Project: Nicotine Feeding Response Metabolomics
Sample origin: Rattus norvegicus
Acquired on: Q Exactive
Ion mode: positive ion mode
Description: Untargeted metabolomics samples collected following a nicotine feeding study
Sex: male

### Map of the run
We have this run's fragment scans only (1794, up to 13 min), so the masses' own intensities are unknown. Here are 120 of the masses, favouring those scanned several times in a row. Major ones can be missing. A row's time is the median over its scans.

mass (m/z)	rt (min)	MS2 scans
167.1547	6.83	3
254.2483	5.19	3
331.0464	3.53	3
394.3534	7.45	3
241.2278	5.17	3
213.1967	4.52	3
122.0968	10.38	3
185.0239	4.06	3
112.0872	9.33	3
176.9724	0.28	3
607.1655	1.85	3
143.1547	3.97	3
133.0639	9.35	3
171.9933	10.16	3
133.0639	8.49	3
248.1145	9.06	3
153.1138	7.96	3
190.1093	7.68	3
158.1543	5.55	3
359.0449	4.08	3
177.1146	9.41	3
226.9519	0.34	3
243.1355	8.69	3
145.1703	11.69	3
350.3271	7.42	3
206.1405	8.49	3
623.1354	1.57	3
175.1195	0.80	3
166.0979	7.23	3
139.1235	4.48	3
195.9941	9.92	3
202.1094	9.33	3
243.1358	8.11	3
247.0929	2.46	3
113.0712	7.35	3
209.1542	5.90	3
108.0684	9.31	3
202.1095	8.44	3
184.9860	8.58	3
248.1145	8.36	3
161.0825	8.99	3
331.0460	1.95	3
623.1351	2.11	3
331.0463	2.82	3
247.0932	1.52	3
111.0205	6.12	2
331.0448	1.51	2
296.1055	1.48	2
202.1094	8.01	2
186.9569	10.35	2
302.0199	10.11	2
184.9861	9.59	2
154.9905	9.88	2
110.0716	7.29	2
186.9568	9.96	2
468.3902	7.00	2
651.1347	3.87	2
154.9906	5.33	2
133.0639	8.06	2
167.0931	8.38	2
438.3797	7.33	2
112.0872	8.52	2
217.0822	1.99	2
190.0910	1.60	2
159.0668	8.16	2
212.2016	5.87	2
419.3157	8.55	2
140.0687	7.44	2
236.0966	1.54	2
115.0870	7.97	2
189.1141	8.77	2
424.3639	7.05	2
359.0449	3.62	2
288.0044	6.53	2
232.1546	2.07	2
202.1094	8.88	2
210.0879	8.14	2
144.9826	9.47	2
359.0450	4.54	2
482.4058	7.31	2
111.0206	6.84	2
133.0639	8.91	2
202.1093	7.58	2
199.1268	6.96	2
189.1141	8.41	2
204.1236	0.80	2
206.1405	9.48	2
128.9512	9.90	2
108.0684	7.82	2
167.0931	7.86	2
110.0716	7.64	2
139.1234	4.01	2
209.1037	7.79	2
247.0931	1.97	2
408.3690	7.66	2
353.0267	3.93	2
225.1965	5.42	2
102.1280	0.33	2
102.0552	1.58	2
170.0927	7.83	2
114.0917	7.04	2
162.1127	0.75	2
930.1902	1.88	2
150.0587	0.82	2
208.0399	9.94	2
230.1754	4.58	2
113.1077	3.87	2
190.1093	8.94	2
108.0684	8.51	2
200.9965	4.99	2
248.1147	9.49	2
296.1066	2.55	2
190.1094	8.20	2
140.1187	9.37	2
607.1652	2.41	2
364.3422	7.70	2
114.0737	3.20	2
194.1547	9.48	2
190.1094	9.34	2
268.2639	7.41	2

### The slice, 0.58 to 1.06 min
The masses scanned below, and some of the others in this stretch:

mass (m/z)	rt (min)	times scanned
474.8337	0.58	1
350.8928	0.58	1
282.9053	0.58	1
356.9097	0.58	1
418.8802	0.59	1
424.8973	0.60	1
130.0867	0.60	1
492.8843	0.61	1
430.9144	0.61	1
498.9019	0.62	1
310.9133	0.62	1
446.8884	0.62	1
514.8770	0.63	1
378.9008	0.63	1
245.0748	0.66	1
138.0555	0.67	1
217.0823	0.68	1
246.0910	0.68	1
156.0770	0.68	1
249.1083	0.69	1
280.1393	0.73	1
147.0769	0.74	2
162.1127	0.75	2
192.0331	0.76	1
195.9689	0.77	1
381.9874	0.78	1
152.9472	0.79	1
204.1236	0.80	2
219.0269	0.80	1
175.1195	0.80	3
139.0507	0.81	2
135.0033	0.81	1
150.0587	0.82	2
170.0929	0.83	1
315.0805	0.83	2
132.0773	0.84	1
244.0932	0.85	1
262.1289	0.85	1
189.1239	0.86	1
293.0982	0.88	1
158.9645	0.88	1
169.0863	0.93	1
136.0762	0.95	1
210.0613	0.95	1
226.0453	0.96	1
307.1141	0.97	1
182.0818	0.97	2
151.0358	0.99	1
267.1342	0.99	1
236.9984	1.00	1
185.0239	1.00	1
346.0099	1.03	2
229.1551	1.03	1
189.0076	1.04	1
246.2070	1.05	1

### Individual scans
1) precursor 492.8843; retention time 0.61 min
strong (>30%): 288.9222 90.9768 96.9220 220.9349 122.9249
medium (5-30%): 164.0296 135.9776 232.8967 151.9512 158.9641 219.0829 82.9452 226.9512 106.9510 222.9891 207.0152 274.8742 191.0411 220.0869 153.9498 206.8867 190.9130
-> Reads as inorganic or metal-containing ion.

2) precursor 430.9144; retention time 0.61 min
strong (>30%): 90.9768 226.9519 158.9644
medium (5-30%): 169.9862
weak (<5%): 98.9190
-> Reads as salt cluster ion.

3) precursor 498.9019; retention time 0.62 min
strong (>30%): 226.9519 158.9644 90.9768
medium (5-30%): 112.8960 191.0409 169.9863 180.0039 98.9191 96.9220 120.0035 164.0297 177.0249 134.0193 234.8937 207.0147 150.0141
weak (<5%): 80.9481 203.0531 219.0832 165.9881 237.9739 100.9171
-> Reads as salt cluster ion.

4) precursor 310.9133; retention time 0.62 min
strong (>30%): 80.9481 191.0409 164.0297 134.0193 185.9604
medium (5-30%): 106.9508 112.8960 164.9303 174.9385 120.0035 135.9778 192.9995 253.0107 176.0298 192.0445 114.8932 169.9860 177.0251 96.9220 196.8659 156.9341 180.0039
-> Reads as inorganic or metal-containing ion. This scan alone may not settle the call.

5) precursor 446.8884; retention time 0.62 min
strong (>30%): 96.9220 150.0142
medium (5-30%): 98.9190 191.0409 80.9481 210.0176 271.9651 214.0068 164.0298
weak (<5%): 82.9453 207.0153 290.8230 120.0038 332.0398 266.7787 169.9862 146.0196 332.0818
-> Reads as inorganic or metal-containing ion.

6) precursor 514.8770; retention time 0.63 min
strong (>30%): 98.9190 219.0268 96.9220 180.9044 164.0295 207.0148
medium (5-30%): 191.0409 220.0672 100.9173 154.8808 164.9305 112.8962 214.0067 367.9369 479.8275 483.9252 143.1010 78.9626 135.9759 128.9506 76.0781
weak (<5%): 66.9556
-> Reads as inorganic or metal-containing ion.

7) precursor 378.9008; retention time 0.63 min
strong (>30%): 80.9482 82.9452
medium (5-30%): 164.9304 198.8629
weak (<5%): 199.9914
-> Reads as inorganic or metal-containing ion.

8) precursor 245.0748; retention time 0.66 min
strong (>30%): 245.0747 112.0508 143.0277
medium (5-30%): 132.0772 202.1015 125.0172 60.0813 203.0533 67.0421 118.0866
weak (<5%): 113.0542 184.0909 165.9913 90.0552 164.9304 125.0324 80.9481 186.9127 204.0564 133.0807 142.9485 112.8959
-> The ion is C7H14N2NaO6+. This ion alone may not settle the call.

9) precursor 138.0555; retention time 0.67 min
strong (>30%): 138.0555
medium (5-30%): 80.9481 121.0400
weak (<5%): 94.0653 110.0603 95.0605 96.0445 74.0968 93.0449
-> Best ion formula, uncertain: C7H8NO2+.

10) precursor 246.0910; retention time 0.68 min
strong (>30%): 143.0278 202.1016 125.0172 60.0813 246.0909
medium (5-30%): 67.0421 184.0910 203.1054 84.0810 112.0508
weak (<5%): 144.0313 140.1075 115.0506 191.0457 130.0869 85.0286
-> C9H16N3O3S+; most likely C9H16N3O3S as [M]+. No structure assigned.
Assigned peaks:
  60.0813 C3H10N+
  84.0810 C5H10N+
  112.0508 C4H6N3O+
  125.0172 C5H5N2S+
  140.1075 C8H14NO+
  143.0278 C5H7N2OS+
  184.0910 C8H14N3S+
  202.1016 C8H16N3OS+
  246.0909 precursor

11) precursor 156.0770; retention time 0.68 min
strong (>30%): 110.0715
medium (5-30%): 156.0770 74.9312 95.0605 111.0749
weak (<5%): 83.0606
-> Likely histidine, NC(Cc1c[nH]cn1)C(=O)O (C6H9N3O2, [M+H]+). Class: Carboxylic acids and derivatives.
Ranked candidates for C6H9N3O2 [M+H]+:
  histidine, NC(Cc1c[nH]cn1)C(=O)O 0.77
  none of these 0.23
Assigned peaks:
  95.0605 C5H7N2+
  110.0715 C5H8N3+ histidine immonium
  156.0770 precursor

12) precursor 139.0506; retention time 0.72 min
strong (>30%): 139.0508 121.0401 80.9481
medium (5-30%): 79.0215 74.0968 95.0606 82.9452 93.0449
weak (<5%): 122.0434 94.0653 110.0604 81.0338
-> Likely Urocanic acid, O=C(O)C=Cc1cnc[nH]1 (C6H6N2O2, [M+H]+).

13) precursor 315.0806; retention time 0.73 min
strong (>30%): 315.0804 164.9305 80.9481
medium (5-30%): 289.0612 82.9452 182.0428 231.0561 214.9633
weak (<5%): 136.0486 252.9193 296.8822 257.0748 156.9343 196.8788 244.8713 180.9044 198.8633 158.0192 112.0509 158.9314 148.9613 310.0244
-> Best ion formula, uncertain: C10H16N2NaO8+. Some main peaks are unassigned, so the spectrum may be mixed.

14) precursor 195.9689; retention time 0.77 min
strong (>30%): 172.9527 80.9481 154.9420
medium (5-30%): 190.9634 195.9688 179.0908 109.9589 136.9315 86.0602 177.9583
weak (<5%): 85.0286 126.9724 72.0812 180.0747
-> Reads as inorganic or metal-containing ion.

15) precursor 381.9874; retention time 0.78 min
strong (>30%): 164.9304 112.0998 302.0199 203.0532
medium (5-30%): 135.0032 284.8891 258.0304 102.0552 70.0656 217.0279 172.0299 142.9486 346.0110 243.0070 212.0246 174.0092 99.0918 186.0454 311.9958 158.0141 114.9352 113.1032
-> Small ions: 102.0552 C4H8NO2+, 99.0918 C5H11N2+, 70.0656 C4H8N+.

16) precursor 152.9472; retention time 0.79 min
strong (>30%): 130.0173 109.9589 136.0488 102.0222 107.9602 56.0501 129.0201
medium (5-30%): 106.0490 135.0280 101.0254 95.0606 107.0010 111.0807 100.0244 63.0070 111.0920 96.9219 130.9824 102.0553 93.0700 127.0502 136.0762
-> Unknown.

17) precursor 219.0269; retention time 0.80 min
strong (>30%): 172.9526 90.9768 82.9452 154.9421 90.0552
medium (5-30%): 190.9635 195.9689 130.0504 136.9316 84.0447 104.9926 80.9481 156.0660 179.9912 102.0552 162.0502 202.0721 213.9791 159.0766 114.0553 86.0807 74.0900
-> Reads as inorganic or metal-containing ion.

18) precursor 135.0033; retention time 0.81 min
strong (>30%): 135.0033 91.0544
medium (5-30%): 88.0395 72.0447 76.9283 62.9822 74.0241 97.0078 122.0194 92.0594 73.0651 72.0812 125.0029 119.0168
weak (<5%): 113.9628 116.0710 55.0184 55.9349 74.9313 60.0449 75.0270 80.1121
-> Not annotated.

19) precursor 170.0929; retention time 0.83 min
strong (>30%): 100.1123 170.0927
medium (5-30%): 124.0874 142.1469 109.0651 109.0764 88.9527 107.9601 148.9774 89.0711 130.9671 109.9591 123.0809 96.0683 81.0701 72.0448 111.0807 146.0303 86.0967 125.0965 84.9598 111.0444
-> The ion is C7H12N3O2+. Some main peaks are unassigned, so the spectrum may be mixed.

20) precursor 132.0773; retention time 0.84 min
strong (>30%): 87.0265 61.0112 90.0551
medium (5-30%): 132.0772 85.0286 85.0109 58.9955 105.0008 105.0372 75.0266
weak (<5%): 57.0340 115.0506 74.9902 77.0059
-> The ion is C4H10N3O2+. Some main peaks are unassigned, so the spectrum may be mixed.

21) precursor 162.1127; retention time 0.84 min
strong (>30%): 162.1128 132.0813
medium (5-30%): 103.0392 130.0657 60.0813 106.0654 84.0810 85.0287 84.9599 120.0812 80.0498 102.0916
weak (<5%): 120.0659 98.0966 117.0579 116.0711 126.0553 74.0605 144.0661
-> The ion is C7H16NO3+.

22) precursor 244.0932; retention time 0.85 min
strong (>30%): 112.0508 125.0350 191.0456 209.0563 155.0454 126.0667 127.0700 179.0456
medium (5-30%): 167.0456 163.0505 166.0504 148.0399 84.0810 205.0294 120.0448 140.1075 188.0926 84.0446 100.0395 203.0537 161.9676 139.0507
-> Tentatively NCC1OC(c2c[nH]c(=O)[nH]c2=O)C(O)C1O or a related isomer (C9H13N3O5, [M+H]+).
Ranked candidates for C9H13N3O5 [M+H]+:
  NCC1OC(c2c[nH]c(=O)[nH]c2=O)C(O)C1O 0.32
  O=c1[nH]cc(C2NC(CO)C(O)C2O)c(=O)[nH]1 0.10
  none of these 0.58
Assigned peaks:
  84.0446 C4H6NO+
  84.0810 C5H10N+
  100.0395 C4H6NO2+
  112.0508 C4H6N3O+
  120.0448 C7H6NO+
  125.0350 C5H5N2O2+
  126.0667 C5H8N3O+
  139.0507 C6H7N2O2+
  140.1075 C8H14NO+
  148.0399 C8H6NO2+
  155.0454 C6H7N2O3+
  163.0505 C8H7N2O2+
  166.0504 C8H8NO3+
  167.0456 C7H7N2O3+
  179.0456 C8H7N2O3+
  188.0926 C8H14NO4+
  191.0456 C9H7N2O3+
  209.0563 C9H9N2O4+

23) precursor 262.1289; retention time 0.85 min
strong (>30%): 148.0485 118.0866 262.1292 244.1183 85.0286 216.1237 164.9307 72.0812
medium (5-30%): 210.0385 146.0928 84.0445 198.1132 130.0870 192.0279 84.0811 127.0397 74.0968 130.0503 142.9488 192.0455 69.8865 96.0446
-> Best ion formula, uncertain: C11H20NO6+. Class: Carboxylic acids and derivatives.
Assigned peaks:
  72.0812 C4H10N+
  74.0968 C4H12N+
  84.0445 C4H6NO+
  84.0811 C5H10N+
  85.0286 C4H5O2+
  96.0446 C5H6NO+
  118.0866 C5H12NO2+
  127.0397 C6H7O3+
  130.0503 C5H8NO3+
  130.0870 C6H12NO2+
  198.1132 C10H16NO3+
  216.1237 C10H18NO4+
  244.1183 C11H18NO5+
  262.1292 precursor

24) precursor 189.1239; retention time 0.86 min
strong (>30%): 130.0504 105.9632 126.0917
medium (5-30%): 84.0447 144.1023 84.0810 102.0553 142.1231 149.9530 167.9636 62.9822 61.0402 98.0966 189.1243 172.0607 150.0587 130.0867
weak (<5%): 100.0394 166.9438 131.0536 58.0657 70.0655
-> C8H17N2O3+; most likely C8H16N2O3 as [M+H]+. No structure assigned. Class: Carboxylic acids and derivatives.
Assigned peaks:
  58.0657 C3H8N+
  84.0447 C4H6NO+
  84.0810 C5H10N+
  98.0966 C6H12N+
  100.0394 C4H6NO2+
  102.0553 C4H8NO2+
  126.0917 C7H12NO+
  130.0504 C5H8NO3+
  130.0867 C6H12NO2+
  144.1023 C7H14NO2+
  189.1243 precursor

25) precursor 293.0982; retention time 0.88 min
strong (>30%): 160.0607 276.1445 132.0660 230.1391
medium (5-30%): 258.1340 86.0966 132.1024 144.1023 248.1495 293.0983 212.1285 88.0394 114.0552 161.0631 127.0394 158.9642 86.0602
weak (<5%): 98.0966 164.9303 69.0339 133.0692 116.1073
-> Likely EDTA, O=C(O)CN(CCN(CC(=O)O)CC(=O)O)CC(=O)O (C10H16N2O8, [M+H]+). Class: Carboxylic acids and derivatives.
Ranked candidates for C10H16N2O8 [M+H]+:
  EDTA, O=C(O)CN(CCN(CC(=O)O)CC(=O)O)CC(=O)O 0.84
  none of these 0.16
Assigned peaks:
  69.0339 C4H5O+
  86.0602 C4H8NO+
  86.0966 C5H12N+
  88.0394 C3H6NO2+
  98.0966 C6H12N+
  114.0552 C5H8NO2+
  116.1073 C6H14NO+
  127.0394 C6H7O3+
  132.0660 C5H10NO3+
  132.1024 C6H14NO2+
  144.1023 C7H14NO2+
  160.0607 C6H10NO4+ (*CCN(CC(=O)O)CC(=O)O)
  293.0983 precursor

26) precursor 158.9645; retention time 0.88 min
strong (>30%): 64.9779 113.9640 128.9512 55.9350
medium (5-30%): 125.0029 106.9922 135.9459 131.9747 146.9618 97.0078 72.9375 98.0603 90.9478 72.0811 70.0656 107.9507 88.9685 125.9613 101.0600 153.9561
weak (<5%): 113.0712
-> Reads as salt cluster ion.

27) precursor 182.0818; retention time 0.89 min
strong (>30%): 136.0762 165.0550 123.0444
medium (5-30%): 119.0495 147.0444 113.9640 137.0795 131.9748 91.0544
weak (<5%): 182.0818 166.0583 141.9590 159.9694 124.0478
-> Level 2: Tyrosine | C9H11NO3 | [M+H]+ | OC(=O)C(N)Cc1ccc(O)cc1. Compound class: Carboxylic acids and derivatives.
Assigned peaks:
  91.0544 C7H7+
  119.0495 C8H7O+
  123.0444 C7H7O2+
  136.0762 C8H10NO+
  147.0444 C9H7O2+
  165.0550 C9H9O3+
  182.0818 precursor

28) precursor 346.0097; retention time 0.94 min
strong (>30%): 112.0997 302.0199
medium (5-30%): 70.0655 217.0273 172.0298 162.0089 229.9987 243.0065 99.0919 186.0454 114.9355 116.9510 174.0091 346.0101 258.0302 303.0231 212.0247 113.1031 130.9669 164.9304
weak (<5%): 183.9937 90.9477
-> Precursor loses CO2 to 302.0199. Small ions: 99.0919 C5H11N2+, 70.0655 C4H8N+. Commonly read as 70.0655 (proline immonium), though other structures fit.

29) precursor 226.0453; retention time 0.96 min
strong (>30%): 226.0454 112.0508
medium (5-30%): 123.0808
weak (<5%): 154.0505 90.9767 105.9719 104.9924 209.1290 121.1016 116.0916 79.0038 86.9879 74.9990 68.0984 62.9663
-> Comes out with scan 27, and the two masses fit one molecule, C9H11NO3, as [M+H]+ there and [M+2Na-H]+ here. From this scan alone: Small ions: 154.0505 C7H8NO3+, 112.0508 C4H6N3O+.

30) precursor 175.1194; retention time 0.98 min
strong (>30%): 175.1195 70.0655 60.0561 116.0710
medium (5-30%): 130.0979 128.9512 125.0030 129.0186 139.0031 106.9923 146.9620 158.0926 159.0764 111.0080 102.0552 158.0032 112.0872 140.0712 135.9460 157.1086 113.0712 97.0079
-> Likely Arginine, NC(N)=NCCCC(N)C(=O)O (C6H14N4O2, [M+H]+). Class: Carboxylic acids and derivatives.
Ranked candidates for C6H14N4O2 [M+H]+:
  Arginine, NC(N)=NCCCC(N)C(=O)O 0.85
  none of these 0.15
Assigned peaks:
  70.0655 C4H8N+
  102.0552 C4H8NO2+ (*CCC(N)C(=O)O)
  112.0872 C5H10N3+
  113.0712 C5H9N2O+
  116.0710 C5H10NO2+ (*CCCC(N)C(=O)O)
  130.0979 C5H12N3O+
  157.1086 C6H13N4O+
  158.0926 C6H12N3O2+
  175.1195 precursor

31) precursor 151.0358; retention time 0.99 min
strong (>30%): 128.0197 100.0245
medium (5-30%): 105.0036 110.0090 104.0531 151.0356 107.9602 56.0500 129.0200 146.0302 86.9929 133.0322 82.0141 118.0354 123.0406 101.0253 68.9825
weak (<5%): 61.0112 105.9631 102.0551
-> Probably not a sample metabolite as such: magnesium adduct ion, MgC5H7N2O2+.

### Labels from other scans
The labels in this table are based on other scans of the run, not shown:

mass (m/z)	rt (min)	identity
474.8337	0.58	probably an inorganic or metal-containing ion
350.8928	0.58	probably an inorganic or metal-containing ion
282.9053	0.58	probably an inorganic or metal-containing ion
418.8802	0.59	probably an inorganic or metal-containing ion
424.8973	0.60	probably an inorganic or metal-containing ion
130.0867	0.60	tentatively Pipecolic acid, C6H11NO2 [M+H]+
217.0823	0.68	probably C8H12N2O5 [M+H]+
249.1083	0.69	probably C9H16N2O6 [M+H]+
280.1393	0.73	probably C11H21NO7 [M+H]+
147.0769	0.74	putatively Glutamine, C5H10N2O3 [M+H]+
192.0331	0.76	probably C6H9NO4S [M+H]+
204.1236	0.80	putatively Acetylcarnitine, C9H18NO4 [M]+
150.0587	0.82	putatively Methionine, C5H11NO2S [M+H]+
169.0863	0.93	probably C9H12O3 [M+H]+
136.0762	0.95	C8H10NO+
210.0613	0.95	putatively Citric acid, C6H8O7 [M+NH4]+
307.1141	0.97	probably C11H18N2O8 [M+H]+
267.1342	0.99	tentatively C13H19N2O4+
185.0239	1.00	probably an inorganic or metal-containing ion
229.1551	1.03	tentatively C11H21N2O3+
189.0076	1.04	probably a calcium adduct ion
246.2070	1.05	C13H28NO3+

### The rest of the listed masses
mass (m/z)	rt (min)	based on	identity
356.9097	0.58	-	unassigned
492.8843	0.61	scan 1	probably an inorganic or metal-containing ion
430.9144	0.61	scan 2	probably a salt cluster ion
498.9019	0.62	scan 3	probably a salt cluster ion
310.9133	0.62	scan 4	probably an inorganic or metal-containing ion
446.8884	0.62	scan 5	probably an inorganic or metal-containing ion
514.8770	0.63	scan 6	probably an inorganic or metal-containing ion
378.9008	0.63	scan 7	probably an inorganic or metal-containing ion
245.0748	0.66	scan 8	probably C7H14N2NaO6+
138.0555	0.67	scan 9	tentatively C7H8NO2+
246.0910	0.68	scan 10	probably C9H16N3O3S [M]+
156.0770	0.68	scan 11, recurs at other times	likely histidine, C6H9N3O2 [M+H]+ (perhaps background, or a peak's tail)
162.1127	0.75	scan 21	probably C7H16NO3+
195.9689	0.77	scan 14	probably an inorganic or metal-containing ion
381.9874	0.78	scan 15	unassigned
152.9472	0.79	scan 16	unassigned
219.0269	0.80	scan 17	probably an inorganic or metal-containing ion
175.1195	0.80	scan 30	likely Arginine, C6H14N4O2 [M+H]+
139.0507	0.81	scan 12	likely Urocanic acid, C6H6N2O2 [M+H]+
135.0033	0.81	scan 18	unassigned
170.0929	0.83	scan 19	probably C7H12N3O2+ (the spectrum may be mixed)
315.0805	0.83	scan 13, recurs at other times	tentatively C10H16N2NaO8+ (the spectrum may be mixed) (perhaps background, or a peak's tail)
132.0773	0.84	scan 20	probably C4H10N3O2+ (the spectrum may be mixed)
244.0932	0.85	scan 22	tentatively NCC1OC(c2c[nH]c(=O)[nH]c2=O)C(O)C1O or an isomer, C9H13N3O5 [M+H]+
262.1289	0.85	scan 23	tentatively C11H20NO6+
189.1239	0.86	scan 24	probably C8H16N2O3 [M+H]+
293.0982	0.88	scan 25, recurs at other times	likely EDTA, C10H16N2O8 [M+H]+, usually a lab contaminant (perhaps background, or a peak's tail)
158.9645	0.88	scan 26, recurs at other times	probably a salt cluster ion (perhaps background, or a peak's tail)
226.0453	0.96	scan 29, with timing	probably [M+2Na-H]+ of the molecule that gives 182.0818 (putatively Tyrosine)
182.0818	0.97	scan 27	putatively Tyrosine, C9H11NO3 [M+H]+
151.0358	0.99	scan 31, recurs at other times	probably a magnesium adduct ion (perhaps background, or a peak's tail)
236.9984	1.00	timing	probably [M+2Na-H]+ of the molecule that gives 210.0613 (putatively Citric acid)
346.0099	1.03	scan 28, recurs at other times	unassigned (perhaps background, or a peak's tail)

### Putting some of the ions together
- At 0.95 min, 2 masses probably come from one molecule, putatively Citric acid (C6H8O7): 210.0613 [M+NH4]+ and 236.9984 [M+2Na-H]+.
- At 0.97 min, 2 masses probably come from one molecule, putatively Tyrosine (C9H11NO3): 182.0818 [M+H]+ and 226.0453 [M+2Na-H]+.